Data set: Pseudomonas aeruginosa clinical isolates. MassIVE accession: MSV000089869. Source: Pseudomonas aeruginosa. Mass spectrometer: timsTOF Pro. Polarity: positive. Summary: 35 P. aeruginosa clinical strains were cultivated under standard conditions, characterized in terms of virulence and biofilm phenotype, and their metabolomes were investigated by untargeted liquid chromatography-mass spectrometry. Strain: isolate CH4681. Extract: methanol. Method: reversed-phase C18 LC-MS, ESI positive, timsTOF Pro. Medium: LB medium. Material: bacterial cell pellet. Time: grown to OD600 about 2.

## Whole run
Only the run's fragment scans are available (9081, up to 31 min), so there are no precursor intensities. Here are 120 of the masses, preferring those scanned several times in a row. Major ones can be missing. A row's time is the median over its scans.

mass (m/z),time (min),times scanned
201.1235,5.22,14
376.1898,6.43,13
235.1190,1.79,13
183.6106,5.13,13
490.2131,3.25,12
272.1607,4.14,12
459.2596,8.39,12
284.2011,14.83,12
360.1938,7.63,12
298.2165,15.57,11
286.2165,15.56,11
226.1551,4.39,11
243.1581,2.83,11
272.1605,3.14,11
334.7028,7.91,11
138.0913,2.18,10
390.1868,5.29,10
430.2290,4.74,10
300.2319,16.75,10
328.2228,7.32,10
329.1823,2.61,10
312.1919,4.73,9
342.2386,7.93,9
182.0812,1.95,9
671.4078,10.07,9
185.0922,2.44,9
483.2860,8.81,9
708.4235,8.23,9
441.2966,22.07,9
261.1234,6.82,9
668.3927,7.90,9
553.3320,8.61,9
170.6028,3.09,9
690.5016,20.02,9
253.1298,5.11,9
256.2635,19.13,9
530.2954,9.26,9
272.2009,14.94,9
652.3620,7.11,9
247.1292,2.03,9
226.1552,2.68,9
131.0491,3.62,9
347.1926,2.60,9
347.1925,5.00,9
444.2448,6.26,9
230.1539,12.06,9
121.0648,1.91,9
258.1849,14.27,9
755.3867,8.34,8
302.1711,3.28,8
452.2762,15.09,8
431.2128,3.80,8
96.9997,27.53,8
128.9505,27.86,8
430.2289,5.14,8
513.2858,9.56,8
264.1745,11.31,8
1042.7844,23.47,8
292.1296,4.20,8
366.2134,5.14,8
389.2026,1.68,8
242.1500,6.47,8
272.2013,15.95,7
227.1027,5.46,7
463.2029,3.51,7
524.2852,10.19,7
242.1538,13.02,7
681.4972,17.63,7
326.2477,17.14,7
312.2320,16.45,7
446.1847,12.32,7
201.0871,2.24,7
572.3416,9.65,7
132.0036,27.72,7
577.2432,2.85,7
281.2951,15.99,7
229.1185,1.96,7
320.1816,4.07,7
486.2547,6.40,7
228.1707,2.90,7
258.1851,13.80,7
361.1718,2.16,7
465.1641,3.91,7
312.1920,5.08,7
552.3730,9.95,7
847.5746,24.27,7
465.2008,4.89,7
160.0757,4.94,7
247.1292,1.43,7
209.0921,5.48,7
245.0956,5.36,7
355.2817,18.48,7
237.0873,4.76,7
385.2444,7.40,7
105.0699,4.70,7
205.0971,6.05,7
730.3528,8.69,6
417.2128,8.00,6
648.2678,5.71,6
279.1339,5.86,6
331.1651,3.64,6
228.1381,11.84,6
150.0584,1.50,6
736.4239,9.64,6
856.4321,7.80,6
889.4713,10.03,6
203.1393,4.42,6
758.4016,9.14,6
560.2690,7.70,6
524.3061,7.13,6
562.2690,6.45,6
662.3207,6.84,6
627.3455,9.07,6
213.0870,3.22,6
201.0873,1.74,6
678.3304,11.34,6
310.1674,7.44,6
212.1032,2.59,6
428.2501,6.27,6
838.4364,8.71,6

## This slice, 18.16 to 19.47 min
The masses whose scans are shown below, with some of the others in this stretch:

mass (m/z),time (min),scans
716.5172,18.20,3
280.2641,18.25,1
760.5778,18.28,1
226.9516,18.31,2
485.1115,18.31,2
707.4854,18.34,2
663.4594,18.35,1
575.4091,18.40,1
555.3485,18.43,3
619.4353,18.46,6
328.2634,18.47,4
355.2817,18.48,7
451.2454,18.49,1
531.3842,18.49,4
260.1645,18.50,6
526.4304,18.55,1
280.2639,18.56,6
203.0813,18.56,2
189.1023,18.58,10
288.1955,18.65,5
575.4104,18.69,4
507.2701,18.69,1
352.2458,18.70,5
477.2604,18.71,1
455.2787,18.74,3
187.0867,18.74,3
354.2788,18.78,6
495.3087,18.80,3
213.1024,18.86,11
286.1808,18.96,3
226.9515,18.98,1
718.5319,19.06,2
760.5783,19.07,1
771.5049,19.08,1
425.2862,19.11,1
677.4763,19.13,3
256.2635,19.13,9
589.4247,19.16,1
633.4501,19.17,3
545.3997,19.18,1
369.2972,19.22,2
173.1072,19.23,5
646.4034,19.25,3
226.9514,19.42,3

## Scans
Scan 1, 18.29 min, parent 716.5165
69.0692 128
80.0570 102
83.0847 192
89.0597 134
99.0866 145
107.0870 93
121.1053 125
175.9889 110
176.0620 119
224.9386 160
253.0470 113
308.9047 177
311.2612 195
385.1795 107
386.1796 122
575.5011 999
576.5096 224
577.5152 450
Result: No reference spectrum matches. Formula: undetermined. By mass alone: 89.0597 C4H9O2+.

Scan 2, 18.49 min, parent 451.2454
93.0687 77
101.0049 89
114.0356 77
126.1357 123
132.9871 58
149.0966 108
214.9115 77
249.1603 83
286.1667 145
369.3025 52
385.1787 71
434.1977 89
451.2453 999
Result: Best ion formula, uncertain: C24H31N6O3+.

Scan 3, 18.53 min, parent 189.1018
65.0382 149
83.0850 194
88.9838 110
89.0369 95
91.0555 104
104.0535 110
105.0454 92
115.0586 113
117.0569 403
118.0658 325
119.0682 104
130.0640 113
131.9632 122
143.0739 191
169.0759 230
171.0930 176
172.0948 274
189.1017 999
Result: C11H13N2O+; most likely C11H12N2O as [M+H]+. No structure assigned.

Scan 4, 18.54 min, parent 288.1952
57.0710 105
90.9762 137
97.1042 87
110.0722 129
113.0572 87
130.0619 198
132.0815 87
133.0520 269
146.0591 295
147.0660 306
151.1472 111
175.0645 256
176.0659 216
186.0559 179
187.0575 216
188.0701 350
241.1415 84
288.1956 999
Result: Ion formula C18H26NO2+; adduct and structure open. This scan alone may not settle the call.

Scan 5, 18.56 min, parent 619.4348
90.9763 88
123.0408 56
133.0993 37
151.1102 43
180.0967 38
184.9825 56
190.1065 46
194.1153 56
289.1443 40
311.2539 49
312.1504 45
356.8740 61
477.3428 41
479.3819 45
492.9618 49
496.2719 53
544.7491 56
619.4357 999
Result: Best ion formula, uncertain: C40H59O5+. This scan alone may not settle the call.

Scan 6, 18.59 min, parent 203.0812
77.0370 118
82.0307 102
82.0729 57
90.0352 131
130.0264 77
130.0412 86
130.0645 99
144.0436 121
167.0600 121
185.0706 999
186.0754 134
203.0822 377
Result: [M+H]+ of C11H10N2O2; best candidate, uncertain: Vasicinone, O=c1c2ccccc2nc2n1CCC2O.
Structure candidates for C11H10N2O2 [M+H]+, most likely first: 0.64 Vasicinone, O=c1c2ccccc2nc2n1CCC2O; 0.36 something else

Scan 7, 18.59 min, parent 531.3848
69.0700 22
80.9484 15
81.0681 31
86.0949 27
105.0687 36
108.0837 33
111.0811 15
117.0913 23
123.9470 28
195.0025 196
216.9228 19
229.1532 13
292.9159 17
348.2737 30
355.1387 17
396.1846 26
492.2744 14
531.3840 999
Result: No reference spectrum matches. Formula: undetermined. By mass alone: 117.0913 C6H13O2+, 69.0700 C5H9+.

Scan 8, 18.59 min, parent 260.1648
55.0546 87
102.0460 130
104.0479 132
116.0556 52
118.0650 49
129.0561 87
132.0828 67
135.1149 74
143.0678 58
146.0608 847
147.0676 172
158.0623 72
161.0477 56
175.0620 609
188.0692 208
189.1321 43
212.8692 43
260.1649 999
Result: [M+H]+ of C16H21NO2; best candidate, uncertain: 2-heptyl-3-hydroxy-4(1H)-Quinolone, CCCCCCCc1nc2ccccc2c(O)c1O. This scan alone may not settle the call.
Structure candidates for C16H21NO2 [M+H]+, most likely first: 0.66 2-heptyl-3-hydroxy-4(1H)-Quinolone, CCCCCCCc1nc2ccccc2c(O)c1O; 0.34 something else

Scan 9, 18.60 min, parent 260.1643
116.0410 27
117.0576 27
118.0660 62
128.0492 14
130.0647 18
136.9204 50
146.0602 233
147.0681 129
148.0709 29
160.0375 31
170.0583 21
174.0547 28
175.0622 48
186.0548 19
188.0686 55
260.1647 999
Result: [M+H]+ of C16H21NO2; best candidate, uncertain: 2-heptyl-3-hydroxy-4(1H)-Quinolone, CCCCCCCc1nc2ccccc2c(O)c1O. Likely class: Quinolines and derivatives.
Structure candidates for C16H21NO2 [M+H]+, most likely first: 0.68 2-heptyl-3-hydroxy-4(1H)-Quinolone, CCCCCCCc1nc2ccccc2c(O)c1O; 0.32 something else

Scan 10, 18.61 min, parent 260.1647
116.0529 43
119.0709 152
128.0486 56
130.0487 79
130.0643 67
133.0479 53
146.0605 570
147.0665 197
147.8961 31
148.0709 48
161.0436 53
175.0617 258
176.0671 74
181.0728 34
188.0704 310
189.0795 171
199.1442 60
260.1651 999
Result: Ion formula C16H22NO2+; adduct and structure open. This scan alone may not settle the call.

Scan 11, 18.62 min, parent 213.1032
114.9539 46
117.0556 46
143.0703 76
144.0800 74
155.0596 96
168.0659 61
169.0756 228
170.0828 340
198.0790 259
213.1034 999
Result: Likely Harmine, COc1ccc2c(c1)[nH]c1c(C)nccc12 (C13H12N2O, [M+H]+).
Structure candidates for C13H12N2O [M+H]+, most likely first: 0.86 Harmine, COc1ccc2c(c1)[nH]c1c(C)nccc12; 0.14 something else

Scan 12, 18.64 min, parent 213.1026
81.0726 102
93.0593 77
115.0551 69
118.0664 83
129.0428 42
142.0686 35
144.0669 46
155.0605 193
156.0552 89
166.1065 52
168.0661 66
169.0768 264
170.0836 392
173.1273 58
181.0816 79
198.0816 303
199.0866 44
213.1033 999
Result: Ion formula C13H13N2O+; adduct and structure open. This scan alone may not settle the call.

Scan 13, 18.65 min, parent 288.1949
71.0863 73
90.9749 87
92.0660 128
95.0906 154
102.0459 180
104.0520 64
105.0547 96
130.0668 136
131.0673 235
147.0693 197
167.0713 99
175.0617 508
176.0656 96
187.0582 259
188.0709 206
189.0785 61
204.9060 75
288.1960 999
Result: Ion formula C18H26NO2+; adduct and structure open. This scan alone may not settle the call.

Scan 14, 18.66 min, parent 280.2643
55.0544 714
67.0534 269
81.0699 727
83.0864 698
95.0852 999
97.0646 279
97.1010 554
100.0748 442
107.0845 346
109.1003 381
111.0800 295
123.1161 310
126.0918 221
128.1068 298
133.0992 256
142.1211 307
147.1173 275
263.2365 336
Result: A weak lead: FA 18:2 amide, C18H33NO, [M+H]+.

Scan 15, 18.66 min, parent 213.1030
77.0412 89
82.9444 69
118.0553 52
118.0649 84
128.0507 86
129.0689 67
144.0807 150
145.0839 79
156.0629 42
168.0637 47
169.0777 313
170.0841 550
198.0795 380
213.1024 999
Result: Best ion formula, uncertain: C13H13N2O+. This scan alone may not settle the call.
Structure candidates for C13H12N2O [M+H]+, most likely first: 0.21 Harmine, COc1ccc2c(c1)[nH]c1c(C)nccc12; 0.06 6-Methoxyharman, COc1ccc2[nH]c3c(C)nccc3c2c1; 0.73 something else

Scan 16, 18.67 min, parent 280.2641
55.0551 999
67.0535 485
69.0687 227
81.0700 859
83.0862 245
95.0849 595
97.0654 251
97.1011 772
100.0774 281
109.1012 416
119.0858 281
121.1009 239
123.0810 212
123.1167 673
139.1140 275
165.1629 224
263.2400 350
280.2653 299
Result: A weak lead: FA 18:2 amide, C18H33NO, [M+H]+.

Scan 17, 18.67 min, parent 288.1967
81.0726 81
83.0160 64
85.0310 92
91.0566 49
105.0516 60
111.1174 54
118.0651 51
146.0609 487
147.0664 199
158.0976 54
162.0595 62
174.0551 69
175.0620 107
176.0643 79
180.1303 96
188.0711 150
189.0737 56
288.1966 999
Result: Ion formula C18H26NO2+; adduct and structure open. This scan alone may not settle the call.

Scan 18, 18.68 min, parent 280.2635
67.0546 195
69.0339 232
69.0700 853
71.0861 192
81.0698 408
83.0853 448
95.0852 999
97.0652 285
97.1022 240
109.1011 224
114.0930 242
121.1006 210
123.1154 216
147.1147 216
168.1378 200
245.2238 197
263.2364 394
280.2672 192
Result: A weak lead: FA 18:2 amide, C18H33NO, [M+H]+.

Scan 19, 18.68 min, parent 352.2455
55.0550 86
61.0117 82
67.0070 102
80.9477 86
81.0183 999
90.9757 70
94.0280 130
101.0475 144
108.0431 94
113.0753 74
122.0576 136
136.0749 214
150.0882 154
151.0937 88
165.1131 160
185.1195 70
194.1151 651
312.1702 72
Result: C18H35NNaO4+; most likely C18H35NO4 as [M+Na]+. No structure assigned.
Structure candidates for C18H35NO4 [M+Na]+, most likely first: 0.19 CCCCCCCCC1OOC(CCCCCCCC(N)=O)O1 (in silico); 0.81 something else

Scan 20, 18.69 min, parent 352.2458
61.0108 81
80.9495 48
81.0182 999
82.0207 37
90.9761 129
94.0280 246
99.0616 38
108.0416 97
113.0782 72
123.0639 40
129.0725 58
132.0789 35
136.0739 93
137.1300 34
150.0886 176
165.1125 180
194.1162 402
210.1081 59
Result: C18H35NNaO4+; most likely C18H35NO4 as [M+Na]+. No structure assigned.
Structure candidates for C18H35NO4 [M+Na]+, most likely first: 0.19 CCCCCCCCC1OOC(CCCCCCCC(N)=O)O1 (in silico); 0.81 something else

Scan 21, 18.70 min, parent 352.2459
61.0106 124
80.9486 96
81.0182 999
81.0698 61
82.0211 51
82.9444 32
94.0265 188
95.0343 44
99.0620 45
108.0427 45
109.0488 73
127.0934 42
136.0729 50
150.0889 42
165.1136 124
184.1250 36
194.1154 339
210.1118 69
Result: C18H35NNaO4+; most likely C18H35NO4 as [M+Na]+. No structure assigned.
Structure candidates for C18H35NO4 [M+Na]+, most likely first: 0.19 CCCCCCCCC1OOC(CCCCCCCC(N)=O)O1 (in silico); 0.81 something else

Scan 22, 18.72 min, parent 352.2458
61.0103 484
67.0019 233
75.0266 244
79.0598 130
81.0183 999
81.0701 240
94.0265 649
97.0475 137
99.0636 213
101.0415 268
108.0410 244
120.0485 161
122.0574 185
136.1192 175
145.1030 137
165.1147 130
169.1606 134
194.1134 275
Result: Best ion formula, uncertain: C18H35NNaO4+.

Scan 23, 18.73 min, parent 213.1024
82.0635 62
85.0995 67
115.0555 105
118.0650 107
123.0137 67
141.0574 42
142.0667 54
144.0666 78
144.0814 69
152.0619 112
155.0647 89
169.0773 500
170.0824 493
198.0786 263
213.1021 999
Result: Ion formula C13H13N2O+; adduct and structure open. This scan alone may not settle the call.

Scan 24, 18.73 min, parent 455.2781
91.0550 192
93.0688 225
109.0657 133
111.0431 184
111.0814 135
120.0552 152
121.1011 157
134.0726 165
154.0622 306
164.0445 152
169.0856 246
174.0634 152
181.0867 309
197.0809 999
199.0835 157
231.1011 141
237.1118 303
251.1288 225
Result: Best ion formula, uncertain: C28H39O5+. This scan alone may not settle the call.

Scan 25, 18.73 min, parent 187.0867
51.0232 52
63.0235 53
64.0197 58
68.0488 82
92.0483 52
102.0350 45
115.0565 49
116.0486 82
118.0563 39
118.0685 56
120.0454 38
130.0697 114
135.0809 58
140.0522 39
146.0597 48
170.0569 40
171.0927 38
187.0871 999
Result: Ion formula C11H11N2O+; adduct and structure open.

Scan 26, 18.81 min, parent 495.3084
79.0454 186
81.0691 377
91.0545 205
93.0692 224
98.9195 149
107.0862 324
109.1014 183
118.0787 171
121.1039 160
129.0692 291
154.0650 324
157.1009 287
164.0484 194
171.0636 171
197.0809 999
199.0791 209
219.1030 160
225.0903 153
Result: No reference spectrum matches. Formula: undetermined. By mass alone: 157.1009 C12H13+, 109.1014 C8H13+, 91.0545 C7H7+. Possible markers: 91.0545 (benzyl or tropylium).

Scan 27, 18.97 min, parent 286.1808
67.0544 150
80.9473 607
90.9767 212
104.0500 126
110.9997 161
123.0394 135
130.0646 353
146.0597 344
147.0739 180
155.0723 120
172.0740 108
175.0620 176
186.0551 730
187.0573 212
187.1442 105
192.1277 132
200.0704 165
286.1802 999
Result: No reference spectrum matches. Formula: undetermined. By mass alone: 130.0646 C9H8N+, 104.0500 C7H6N+, 67.0544 C5H7+. Possible markers: 130.0646 (indole methylene).

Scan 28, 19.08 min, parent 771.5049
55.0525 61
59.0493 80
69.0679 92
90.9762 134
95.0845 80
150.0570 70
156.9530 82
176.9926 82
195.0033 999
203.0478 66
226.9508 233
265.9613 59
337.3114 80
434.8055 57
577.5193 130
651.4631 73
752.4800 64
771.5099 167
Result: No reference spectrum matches. Formula: undetermined. By mass alone: 59.0493 C3H7O+.

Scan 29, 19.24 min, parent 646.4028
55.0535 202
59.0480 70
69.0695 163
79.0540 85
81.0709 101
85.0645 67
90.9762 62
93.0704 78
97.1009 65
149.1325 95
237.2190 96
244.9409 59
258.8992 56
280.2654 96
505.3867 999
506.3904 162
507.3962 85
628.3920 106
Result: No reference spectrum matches. Formula: undetermined. Mass differences fit H2O to 628.3920. By mass alone: 149.1325 C11H17+, 97.1009 C7H13+, 85.0645 C5H9O+, 79.0540 C6H7+, 69.0695 C5H9+.

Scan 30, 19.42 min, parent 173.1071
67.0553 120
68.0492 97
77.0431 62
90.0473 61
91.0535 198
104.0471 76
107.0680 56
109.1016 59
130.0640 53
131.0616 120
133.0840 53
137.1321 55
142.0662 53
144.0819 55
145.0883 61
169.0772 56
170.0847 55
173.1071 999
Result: Best ion formula, uncertain: C11H13N2+.

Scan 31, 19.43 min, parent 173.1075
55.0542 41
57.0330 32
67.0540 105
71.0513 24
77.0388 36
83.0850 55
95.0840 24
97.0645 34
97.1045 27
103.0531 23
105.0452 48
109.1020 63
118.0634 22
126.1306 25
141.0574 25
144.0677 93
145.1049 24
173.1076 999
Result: Best ion formula, uncertain: C11H13N2+.

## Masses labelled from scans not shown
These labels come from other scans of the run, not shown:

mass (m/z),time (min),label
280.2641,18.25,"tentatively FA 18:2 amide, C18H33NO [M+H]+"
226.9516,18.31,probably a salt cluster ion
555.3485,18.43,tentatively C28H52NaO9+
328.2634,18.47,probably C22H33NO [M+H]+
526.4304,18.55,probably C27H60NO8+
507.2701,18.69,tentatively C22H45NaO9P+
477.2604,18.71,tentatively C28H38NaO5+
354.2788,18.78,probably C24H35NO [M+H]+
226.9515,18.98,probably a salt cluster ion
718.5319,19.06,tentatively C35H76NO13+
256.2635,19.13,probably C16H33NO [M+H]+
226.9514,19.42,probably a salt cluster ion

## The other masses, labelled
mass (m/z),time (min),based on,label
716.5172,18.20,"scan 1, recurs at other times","unknown (perhaps background, or a peak's tail)"
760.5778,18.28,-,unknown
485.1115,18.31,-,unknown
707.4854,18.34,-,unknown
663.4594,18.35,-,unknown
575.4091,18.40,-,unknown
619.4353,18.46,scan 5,tentatively C40H59O5+
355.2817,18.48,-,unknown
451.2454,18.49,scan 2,tentatively C24H31N6O3+
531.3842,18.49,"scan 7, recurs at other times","unknown (perhaps background, or a peak's tail)"
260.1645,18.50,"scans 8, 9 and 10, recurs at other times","tentatively 2-heptyl-3-hydroxy-4(1H)-Quinolone, C16H21NO2 [M+H]+ (perhaps background, or a peak's tail)"
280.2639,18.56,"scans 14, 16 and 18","tentatively FA 18:2 amide, C18H33NO [M+H]+"
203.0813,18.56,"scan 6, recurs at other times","tentatively Vasicinone, C11H10N2O2 [M+H]+ (perhaps background, or a peak's tail)"
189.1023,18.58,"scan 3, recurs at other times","probably C11H12N2O [M+H]+ (perhaps background, or a peak's tail)"
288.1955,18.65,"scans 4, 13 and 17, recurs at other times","probably C18H26NO2+ (perhaps background, or a peak's tail)"
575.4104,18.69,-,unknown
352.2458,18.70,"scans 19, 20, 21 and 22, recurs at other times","probably C18H35NO4 [M+Na]+ (perhaps background, or a peak's tail)"
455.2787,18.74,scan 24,tentatively C28H39O5+
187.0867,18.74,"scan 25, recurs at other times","probably C11H11N2O+ (perhaps background, or a peak's tail)"
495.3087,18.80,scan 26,unknown
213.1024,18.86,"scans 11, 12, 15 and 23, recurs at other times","likely Harmine, C13H12N2O [M+H]+ (perhaps background, or a peak's tail)"
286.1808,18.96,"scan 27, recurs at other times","unknown (perhaps background, or a peak's tail)"
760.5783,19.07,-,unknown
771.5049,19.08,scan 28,unknown
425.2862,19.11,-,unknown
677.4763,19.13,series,"probably a PEG-type polymer or detergent, in a series 44.026 Da apart in neutral mass"
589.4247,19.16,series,"probably a PEG-type polymer or detergent, in a series 44.026 Da apart in neutral mass"
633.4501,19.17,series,"probably a PEG-type polymer or detergent, in a series 44.026 Da apart in neutral mass"
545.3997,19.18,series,"probably a PEG-type polymer or detergent, in a series 44.026 Da apart in neutral mass"
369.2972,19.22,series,"probably a PEG-type polymer or detergent, in a series 44.026 Da apart in neutral mass"
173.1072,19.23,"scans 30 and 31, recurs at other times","tentatively C11H13N2+ (perhaps background, or a peak's tail)"
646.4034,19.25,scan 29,unknown